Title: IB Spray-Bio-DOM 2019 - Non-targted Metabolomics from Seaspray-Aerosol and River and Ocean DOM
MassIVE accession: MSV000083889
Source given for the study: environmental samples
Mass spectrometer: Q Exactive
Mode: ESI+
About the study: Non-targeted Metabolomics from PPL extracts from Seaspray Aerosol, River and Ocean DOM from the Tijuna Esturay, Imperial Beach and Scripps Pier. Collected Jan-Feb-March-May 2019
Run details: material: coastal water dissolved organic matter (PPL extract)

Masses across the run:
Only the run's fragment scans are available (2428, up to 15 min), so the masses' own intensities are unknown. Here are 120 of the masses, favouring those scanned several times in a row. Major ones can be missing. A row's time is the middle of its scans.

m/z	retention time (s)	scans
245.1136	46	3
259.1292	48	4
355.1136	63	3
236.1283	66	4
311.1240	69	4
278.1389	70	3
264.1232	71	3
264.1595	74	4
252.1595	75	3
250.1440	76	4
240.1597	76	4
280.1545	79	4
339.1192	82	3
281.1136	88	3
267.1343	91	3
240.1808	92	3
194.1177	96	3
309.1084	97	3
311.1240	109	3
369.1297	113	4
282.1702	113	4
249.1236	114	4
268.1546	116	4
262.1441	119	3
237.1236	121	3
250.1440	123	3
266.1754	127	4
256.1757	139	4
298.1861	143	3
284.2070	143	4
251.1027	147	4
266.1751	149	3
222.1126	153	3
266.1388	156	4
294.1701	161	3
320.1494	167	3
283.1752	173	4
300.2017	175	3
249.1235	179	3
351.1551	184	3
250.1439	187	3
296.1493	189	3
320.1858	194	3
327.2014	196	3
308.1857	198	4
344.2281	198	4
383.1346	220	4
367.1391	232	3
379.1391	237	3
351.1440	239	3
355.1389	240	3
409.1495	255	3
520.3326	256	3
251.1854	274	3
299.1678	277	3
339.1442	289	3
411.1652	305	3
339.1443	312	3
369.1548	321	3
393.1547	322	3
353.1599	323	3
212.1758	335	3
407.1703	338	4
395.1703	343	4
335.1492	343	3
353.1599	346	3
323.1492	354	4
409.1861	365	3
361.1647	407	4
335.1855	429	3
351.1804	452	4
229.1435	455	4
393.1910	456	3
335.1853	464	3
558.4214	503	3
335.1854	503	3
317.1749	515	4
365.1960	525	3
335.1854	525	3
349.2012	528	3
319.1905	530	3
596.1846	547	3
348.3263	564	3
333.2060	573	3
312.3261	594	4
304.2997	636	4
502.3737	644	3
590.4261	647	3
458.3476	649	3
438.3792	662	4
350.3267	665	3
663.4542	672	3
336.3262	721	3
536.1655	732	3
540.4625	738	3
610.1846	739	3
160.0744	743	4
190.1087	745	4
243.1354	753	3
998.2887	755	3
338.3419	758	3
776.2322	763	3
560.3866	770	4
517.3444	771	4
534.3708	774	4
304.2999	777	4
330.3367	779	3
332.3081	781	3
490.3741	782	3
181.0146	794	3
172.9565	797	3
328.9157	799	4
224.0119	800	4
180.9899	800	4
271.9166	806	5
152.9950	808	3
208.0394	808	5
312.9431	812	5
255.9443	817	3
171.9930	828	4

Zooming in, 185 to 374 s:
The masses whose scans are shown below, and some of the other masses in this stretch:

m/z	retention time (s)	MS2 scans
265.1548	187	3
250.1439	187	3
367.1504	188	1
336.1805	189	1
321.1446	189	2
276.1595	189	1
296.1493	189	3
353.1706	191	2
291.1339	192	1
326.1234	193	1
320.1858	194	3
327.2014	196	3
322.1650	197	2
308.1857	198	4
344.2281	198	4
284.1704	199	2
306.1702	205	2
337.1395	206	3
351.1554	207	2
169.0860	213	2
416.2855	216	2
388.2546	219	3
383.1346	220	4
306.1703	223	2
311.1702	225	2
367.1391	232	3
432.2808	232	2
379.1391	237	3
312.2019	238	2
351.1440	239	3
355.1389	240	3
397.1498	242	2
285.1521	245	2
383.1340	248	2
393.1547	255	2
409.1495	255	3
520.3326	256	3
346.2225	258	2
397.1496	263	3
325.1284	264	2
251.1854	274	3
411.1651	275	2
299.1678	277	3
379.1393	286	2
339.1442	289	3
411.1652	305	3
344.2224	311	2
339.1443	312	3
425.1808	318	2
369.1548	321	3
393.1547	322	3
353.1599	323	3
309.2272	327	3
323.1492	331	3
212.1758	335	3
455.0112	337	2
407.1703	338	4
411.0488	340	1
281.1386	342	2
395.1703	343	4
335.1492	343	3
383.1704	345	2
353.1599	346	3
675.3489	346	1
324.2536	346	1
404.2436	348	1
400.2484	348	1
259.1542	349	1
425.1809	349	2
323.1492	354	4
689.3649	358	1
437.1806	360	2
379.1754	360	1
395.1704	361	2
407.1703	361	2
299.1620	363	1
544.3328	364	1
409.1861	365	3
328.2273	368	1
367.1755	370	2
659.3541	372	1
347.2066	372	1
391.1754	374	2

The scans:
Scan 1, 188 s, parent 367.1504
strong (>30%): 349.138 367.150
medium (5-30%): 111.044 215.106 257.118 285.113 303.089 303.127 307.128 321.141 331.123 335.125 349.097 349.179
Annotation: Ion formula probably C17H23N2O7+. Another ion of the same compound would help confirm this.

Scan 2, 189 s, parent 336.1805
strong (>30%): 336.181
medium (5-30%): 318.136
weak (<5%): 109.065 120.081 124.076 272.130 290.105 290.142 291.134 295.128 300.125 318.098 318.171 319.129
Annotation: Ion formula probably C18H26NO5+. The call may need more than this one scan.

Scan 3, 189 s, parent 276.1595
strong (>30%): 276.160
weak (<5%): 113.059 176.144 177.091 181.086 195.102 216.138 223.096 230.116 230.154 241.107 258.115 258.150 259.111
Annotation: The ion is C16H22NO3+.
Fragment ions:
  113.059 C6H9O2+
  176.144 C12H18N+
  177.091 C11H13O2+
  181.086 C10H13O3+
  195.102 C11H15O3+
  216.138 C14H18NO+
  230.154 C15H20NO+
  258.150 C16H20NO2+
  276.160 C16H22NO3+ (precursor)

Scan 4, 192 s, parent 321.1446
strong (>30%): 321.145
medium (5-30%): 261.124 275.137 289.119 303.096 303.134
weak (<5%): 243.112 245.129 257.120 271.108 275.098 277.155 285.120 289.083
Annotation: The ion is C16H21N2O5+.
Fragment ions:
  243.112 C14H15N2O2+
  245.129 C14H17N2O2+
  261.124 C14H17N2O3+
  271.108 C15H15N2O3+
  277.155 C15H21N2O3+
  289.119 C15H17N2O4+
  303.134 C16H19N2O4+
  321.145 C16H21N2O5+ (precursor)

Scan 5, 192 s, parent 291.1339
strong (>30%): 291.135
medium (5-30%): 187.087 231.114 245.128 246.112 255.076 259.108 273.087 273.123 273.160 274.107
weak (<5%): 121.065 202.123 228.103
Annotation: The ion is C15H19N2O4+.
Fragment ions:
  121.065 C8H9O+
  187.087 C11H11N2O+
  202.123 C13H16NO+
  228.103 C14H14NO2+
  245.128 C14H17N2O2+
  246.112 C14H16NO3+
  259.108 C14H15N2O3+
  273.123 C15H17N2O3+
  274.107 C15H16NO4+
  291.135 C15H19N2O4+ (precursor)

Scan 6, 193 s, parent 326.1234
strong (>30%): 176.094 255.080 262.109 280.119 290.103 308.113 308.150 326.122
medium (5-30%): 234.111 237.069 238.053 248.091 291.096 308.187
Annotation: C15H20NO7+; most likely C15H19NO7 as [M+H]+. No structure assigned.
Fragment ions:
  248.091 C13H14NO4+
  280.119 C14H18NO5+
  290.103 C15H16NO5+
  308.113 C15H18NO6+
  326.122 C15H20NO7+ (precursor)

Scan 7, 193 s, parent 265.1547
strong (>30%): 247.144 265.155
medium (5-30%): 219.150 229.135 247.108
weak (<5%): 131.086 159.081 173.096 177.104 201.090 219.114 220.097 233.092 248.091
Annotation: The ion is C14H21N2O3+.
Fragment ions:
  219.150 C13H19N2O+
  229.135 C14H17N2O+
  247.144 C14H19N2O2+
  265.155 C14H21N2O3+ (precursor)

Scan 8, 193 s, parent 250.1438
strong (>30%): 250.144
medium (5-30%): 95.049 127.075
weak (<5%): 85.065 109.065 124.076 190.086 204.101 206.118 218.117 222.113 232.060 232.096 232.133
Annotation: The ion is C14H20NO3+.
Fragment ions:
  85.065 C5H9O+
  95.049 C6H7O+
  109.065 C7H9O+
  124.076 C7H10NO+
  127.075 C7H11O2+
  190.086 C11H12NO2+
  204.101 C12H14NO2+
  206.118 C12H16NO2+
  218.117 C13H16NO2+
  222.113 C12H16NO3+
  232.133 C14H18NO2+
  250.144 C14H20NO3+ (precursor)

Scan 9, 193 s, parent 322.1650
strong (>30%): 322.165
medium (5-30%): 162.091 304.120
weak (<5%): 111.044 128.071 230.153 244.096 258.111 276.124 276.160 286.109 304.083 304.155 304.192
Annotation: C17H24NO5+; most likely C17H23NO5 as [M+H]+. No structure assigned.
Fragment ions:
  111.044 C6H7O2+
  128.071 C6H10NO2+
  162.091 C10H12NO+
  230.153 C15H20NO+
  244.096 C14H14NO3+
  276.124 C15H18NO4+
  276.160 C16H22NO3+
  304.155 C17H22NO4+
  322.165 C17H24NO5+ (precursor)

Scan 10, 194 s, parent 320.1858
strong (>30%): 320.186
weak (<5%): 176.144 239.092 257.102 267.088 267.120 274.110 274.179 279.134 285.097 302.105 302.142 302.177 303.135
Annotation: Ion formula probably C18H26NO4+. This scan alone may not settle the call.

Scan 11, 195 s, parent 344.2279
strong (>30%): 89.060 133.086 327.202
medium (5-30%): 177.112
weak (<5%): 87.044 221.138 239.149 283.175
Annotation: Tentatively heptaethylene glycol, OCCOCCOCCOCCOCCOCCOCCO (C14H30O8, [M+NH4]+). Class: Organooxygen compounds.
Fragment ions:
  89.060 C4H9O2+
  133.086 C6H13O3+
  177.112 C8H17O4+
  327.202 C14H31O8+
Chance of each structure for C14H30O8 [M+NH4]+:
  heptaethylene glycol, OCCOCCOCCOCCOCCOCCOCCO (56%)
  something else (44%)

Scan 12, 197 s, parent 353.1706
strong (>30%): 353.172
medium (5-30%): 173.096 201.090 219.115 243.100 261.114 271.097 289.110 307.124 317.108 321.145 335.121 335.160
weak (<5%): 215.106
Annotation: Ion formula probably C17H25N2O6+. Another ion of the same compound would help confirm this.
Fragment ions:
  173.096 C12H13O+
  201.090 C13H13O2+
  215.106 C14H15O2+
  271.097 C16H15O4+
  321.145 C16H21N2O5+
  335.160 C17H23N2O5+
  353.172 C17H25N2O6+ (precursor)

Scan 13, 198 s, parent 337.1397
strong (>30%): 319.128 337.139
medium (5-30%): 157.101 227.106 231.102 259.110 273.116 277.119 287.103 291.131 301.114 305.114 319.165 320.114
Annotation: Ion formula probably C16H21N2O6+.
Fragment ions:
  157.101 C12H13+
  231.102 C14H15O3+
  277.119 C14H17N2O4+
  287.103 C15H15N2O4+
  305.114 C15H17N2O5+
  319.128 C16H19N2O5+
  320.114 C16H18NO6+
  337.139 C16H21N2O6+ (precursor)

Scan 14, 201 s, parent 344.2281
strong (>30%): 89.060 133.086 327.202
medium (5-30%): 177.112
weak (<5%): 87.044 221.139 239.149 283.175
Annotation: Tentatively heptaethylene glycol, OCCOCCOCCOCCOCCOCCOCCO (C14H30O8, [M+NH4]+). Class: Organooxygen compounds.
Fragment ions:
  89.060 C4H9O2+
  133.086 C6H13O3+
  177.112 C8H17O4+
  327.202 C14H31O8+
Chance of each structure for C14H30O8 [M+NH4]+:
  heptaethylene glycol, OCCOCCOCCOCCOCCOCCOCCO (56%)
  something else (44%)

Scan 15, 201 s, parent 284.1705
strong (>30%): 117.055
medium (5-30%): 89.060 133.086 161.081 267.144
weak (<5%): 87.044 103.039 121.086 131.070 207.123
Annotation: Tentatively COC(=O)COCCOCCOCCOCCO (C11H22O7, [M+NH4]+). Class: Carboxylic acids and derivatives.
Fragment ions:
  89.060 C4H9O2+
  117.055 C5H9O3+
  133.086 C6H13O3+
  267.144 C11H23O7+
Chance of each structure for C11H22O7 [M+NH4]+:
  COC(=O)COCCOCCOCCOCCO (69%)
  something else (31%)

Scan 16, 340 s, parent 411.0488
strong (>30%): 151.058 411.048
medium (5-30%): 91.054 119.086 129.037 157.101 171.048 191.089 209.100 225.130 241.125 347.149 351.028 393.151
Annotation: Mass differences fit C2H4O2 to 351.028. Fragments with one fitting formula: 157.101 C12H13+, 119.086 C9H11+, 91.054 C7H7+. Commonly read as 91.054 (benzyl or tropylium), though other structures fit. Candidate ion formulas, none certain: C16H20BrN4O2S+ 0.24. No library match.

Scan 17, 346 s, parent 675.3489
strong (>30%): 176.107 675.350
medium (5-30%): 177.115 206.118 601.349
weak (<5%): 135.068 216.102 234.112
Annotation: Mass differences fit C2H2O3 to 601.349. Candidate ion formulas, none certain: C35H51N2O11+ 0.25. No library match.

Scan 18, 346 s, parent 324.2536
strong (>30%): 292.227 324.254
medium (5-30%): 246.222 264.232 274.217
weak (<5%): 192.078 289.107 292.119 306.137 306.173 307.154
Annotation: C19H34NO3+; most likely C19H33NO3 as [M+H]+. No structure assigned.
Fragment ions:
  246.222 C17H28N+
  264.232 C17H30NO+
  274.217 C18H28NO+
  292.227 C18H30NO2+
  324.254 C19H34NO3+ (precursor)

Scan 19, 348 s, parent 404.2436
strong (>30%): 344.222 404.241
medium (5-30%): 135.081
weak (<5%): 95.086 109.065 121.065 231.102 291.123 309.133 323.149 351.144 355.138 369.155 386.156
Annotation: C23H34NO5+; most likely C23H33NO5 as [M+H]+. No structure assigned.
Fragment ions:
  135.081 C9H11O+
  344.222 C21H30NO3+
  404.241 C23H34NO5+ (precursor)

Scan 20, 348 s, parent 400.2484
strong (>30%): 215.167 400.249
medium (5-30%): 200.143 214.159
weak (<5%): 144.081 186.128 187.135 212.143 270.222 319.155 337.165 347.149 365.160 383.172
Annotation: Ion formula probably C24H34NO4+.
Fragment ions:
  144.081 C10H10N+
  200.143 C14H18N+
  212.143 C15H18N+
  214.159 C15H20N+
  215.167 C15H21N+•
  270.222 C19H28N+
  400.249 C24H34NO4+ (precursor)

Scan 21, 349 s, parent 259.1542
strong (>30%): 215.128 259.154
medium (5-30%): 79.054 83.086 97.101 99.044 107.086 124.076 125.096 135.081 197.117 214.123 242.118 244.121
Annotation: Tentatively 1,4,7-trioxacyclohexadecane-8,16-dione, O=C1CCCCCCCC(=O)OCCOCCO1 or a related isomer (C13H22O5, [M+H]+).
Fragment ions:
  79.054 C6H7+
  83.086 C6H11+
  97.101 C7H13+
  99.044 C5H7O2+
  107.086 C8H11+
  125.096 C8H13O+
  135.081 C9H11O+
  197.117 C11H17O3+
  215.128 C11H19O4+
  259.154 C13H23O5+ (precursor)
Chance of each structure:
  1,4,7-trioxacyclohexadecane-8,16-dione, O=C1CCCCCCCC(=O)OCCOCCO1 as [M+H]+ (38%)
  9-[2-(2-hydroxyethoxy)ethoxy]-9-oxononanoic acid, O=C(O)CCCCCCCC(=O)OCCOCCO as [M+H-H2O]+ (5%)
  bis(2-hydroxyethyl) nonanedioate, O=C(CCCCCCCC(=O)OCCO)OCCO as [M+H-H2O]+ (4%)
  something else (53%)

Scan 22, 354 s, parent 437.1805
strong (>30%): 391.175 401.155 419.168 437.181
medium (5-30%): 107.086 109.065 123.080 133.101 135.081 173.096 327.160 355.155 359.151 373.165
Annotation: C22H29O9+; most likely C22H28O9 as [M+H]+. No structure assigned. Class: Prenol lipids.
Fragment ions:
  107.086 C8H11+
  109.065 C7H9O+
  123.080 C8H11O+
  133.101 C10H13+
  135.081 C9H11O+
  173.096 C12H13O+
  327.160 C20H23O4+
  355.155 C21H23O5+
  373.165 C21H25O6+
  391.175 C21H27O7+
  437.181 C22H29O9+ (precursor)

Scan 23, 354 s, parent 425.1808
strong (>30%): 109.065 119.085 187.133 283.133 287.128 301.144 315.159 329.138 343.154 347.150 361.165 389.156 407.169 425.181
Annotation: C21H29O9+; most likely C21H28O9 as [M+H]+. No structure assigned.
Fragment ions:
  109.065 C7H9O+
  119.085 C9H11+
  187.133 C10H19O3+
  283.133 C18H19O3+
  287.128 C17H19O4+
  301.144 C18H21O4+
  315.159 C19H23O4+
  329.138 C19H21O5+
  343.154 C20H23O5+
  347.150 C19H23O6+
  361.165 C20H25O6+
  407.169 C21H27O8+
  425.181 C21H29O9+ (precursor)

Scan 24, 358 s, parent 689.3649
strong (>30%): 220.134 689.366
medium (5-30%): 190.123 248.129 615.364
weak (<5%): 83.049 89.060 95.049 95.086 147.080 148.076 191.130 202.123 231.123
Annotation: Mass differences fit C2H2O3 to 615.364. Fragments with one fitting formula: 95.086 C7H11+, 95.049 C6H7O+, 89.060 C4H9O2+, 83.049 C5H7O+. Candidate ion formulas, none certain: C36H53N2O11+ 0.27. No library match.

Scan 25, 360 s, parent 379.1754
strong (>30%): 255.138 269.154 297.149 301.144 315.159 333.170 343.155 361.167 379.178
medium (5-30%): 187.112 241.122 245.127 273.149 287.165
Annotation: Mass differences fit 2 H2O to 343.155, CH2O2 to 333.170, CH2O2 + H2O to 315.159. No confident formula. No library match.

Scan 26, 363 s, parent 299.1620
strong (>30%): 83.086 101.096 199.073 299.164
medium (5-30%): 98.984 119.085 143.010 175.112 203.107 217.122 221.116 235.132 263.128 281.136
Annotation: Likely Bis(2-butoxyethyl) hydrogen phosphate, CCCCOCCOP(=O)(O)OCCOCCCC or a close isomer (C12H27O6P, [M+H]+). Class: Organic phosphoric acids and derivatives.
Fragment ions:
  83.086 C6H11+
  98.984 H4O4P+
  101.096 C6H13O+
  119.085 C9H11+
  143.010 C2H8O5P+
  199.073 C6H16O5P+
  299.164 C12H28O6P+ (precursor)
Chance of each structure for C12H27O6P [M+H]+:
  Bis(2-butoxyethyl) hydrogen phosphate, CCCCOCCOP(=O)(O)OCCOCCCC (28%)
  something else (72%)

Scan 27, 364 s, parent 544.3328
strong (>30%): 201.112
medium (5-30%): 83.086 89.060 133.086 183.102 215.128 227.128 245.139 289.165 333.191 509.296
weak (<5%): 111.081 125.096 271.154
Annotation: Tentatively O=C(CCCCCCC(=O)OCCOCCOCCOCCO)OCCOCCOCCOCCO (C24H46O12, [M+NH4]+). Class: Fatty Acyls.
Fragment ions:
  83.086 C6H11+
  89.060 C4H9O2+
  111.081 C7H11O+
  133.086 C6H13O3+
  183.102 C10H15O3+
  201.112 C10H17O4+
  215.128 C11H19O4+
  227.128 C12H19O4+
  245.139 C12H21O5+
  271.154 C14H23O5+
  289.165 C14H25O6+
  509.296 C24H45O11+
Chance of each structure for C24H46O12 [M+NH4]+:
  O=C(CCCCCCC(=O)OCCOCCOCCOCCO)OCCOCCOCCOCCO (61%)
  something else (39%)

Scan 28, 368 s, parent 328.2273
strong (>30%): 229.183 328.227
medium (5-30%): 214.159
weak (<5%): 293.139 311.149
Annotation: Ion formula probably C21H30NO2+.
Fragment ions:
  214.159 C15H20N+
  229.183 C16H23N+•
  328.227 C21H30NO2+ (precursor)

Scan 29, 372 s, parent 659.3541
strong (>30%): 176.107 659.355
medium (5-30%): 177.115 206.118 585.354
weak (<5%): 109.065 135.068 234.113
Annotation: Mass differences fit C2H2O3 to 585.354. Candidate ion formulas, none certain: C35H51N2O10+ 0.30. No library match.

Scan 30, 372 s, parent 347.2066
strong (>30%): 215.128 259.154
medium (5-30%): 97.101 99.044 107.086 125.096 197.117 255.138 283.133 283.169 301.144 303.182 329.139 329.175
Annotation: Tentatively 1,4,7,10,13-pentaoxacyclodocosane-14,22-dione, O=C1CCCCCCCC(=O)OCCOCCOCCOCCO1 or a related isomer (C17H30O7, [M+H]+).
Fragment ions:
  97.101 C7H13+
  99.044 C5H7O2+
  107.086 C8H11+
  125.096 C8H13O+
  197.117 C11H17O3+
  215.128 C11H19O4+
  259.154 C13H23O5+
Chance of each structure:
  1,4,7,10,13-pentaoxacyclodocosane-14,22-dione, O=C1CCCCCCCC(=O)OCCOCCOCCOCCO1 as [M+H]+ (22%)
  bis[2-(2-hydroxyethoxy)ethyl] nonanedioate, O=C(CCCCCCCC(=O)OCCOCCO)OCCOCCO as [M+H-H2O]+ (6%)
  something else (72%)

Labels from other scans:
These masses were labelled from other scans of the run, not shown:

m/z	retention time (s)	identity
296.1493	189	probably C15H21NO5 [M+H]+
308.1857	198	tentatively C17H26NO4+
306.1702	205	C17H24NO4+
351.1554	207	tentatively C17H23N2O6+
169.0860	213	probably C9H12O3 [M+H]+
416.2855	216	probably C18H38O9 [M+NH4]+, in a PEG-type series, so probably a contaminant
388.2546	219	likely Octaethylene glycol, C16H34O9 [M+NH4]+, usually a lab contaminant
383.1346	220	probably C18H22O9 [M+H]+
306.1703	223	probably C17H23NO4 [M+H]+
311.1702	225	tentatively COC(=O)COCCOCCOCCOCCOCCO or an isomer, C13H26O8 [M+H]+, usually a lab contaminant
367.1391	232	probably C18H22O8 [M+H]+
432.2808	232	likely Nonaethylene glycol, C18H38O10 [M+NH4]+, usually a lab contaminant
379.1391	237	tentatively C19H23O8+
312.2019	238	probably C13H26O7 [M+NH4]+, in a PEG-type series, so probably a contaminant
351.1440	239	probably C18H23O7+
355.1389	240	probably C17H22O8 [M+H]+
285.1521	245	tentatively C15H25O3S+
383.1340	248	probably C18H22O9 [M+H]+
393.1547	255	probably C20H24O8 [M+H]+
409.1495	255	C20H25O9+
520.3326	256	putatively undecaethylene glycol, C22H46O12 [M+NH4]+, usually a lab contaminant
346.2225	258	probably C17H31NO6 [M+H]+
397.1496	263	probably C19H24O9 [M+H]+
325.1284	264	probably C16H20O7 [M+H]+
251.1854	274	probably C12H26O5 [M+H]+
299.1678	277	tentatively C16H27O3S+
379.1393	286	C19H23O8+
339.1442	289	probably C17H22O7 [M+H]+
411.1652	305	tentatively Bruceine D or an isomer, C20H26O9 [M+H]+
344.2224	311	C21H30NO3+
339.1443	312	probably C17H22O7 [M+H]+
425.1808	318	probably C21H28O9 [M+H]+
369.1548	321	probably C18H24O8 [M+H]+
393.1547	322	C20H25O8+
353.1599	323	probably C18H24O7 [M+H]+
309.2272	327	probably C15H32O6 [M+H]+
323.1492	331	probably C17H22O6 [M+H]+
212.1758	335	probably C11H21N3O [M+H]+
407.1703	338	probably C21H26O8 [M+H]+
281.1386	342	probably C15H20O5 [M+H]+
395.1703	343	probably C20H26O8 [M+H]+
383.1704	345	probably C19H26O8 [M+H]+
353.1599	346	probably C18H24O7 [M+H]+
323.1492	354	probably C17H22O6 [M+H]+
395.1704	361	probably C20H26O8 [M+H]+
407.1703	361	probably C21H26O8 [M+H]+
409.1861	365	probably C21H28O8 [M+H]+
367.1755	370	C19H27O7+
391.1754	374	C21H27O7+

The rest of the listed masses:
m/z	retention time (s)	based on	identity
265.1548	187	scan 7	C14H21N2O3+
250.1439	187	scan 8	C14H20NO3+
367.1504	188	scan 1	tentatively C17H23N2O7+
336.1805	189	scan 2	tentatively C18H26NO5+
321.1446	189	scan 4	C16H21N2O5+
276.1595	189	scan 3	C16H22NO3+
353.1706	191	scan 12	tentatively C17H25N2O6+
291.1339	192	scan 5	C15H19N2O4+
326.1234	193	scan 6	probably C15H19NO7 [M+H]+
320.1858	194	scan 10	tentatively C18H26NO4+
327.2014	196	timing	probably [M+H]+ of the molecule that gives 344.2281 (tentatively heptaethylene glycol), usually a lab contaminant
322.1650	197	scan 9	probably C17H23NO5 [M+H]+
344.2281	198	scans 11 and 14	tentatively heptaethylene glycol, C14H30O8 [M+NH4]+, usually a lab contaminant
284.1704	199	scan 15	tentatively COC(=O)COCCOCCOCCOCCO, C11H22O7 [M+NH4]+, usually a lab contaminant
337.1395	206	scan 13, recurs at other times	tentatively C16H21N2O6+ (perhaps background, or a peak's tail)
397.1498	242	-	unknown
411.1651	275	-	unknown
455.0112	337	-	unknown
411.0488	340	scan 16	unknown
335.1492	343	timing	probably [M+H-H2O]+ of the molecule that gives 353.1599 (C18H24O7)
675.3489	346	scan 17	unknown
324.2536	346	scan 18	probably C19H33NO3 [M+H]+
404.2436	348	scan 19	probably C23H33NO5 [M+H]+
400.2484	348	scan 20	tentatively C24H34NO4+
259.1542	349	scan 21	tentatively 1,4,7-trioxacyclohexadecane-8,16-dione or an isomer, C13H22O5 [M+H]+, usually a lab contaminant
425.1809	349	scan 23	probably C21H28O9 [M+H]+
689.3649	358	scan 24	unknown
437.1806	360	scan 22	probably C22H28O9 [M+H]+
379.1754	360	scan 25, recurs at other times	unknown (perhaps background, or a peak's tail)
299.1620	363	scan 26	likely Bis(2-butoxyethyl) hydrogen phosphate or an isomer, C12H27O6P [M+H]+, usually a lab contaminant
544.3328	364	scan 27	tentatively O=C(CCCCCCC(=O)OCCOCCOCCOCCO)OCCOCCOCCOCCO, C24H46O12 [M+NH4]+, usually a lab contaminant
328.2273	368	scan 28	tentatively C21H30NO2+
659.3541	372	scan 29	unknown
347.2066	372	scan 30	tentatively 1,4,7,10,13-pentaoxacyclodocosane-14,22-dione or an isomer, C17H30O7 [M+H]+, usually a lab contaminant

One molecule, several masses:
- At 198 s, 2 masses probably come from one molecule, tentatively heptaethylene glycol (C14H30O8), usually a lab contaminant: 344.2281 [M+NH4]+ and 327.2014 [M+H]+.
- At 346 s, 2 masses probably come from one molecule, C18H24O7: 353.1599 [M+H]+ and 335.1492 [M+H-H2O]+.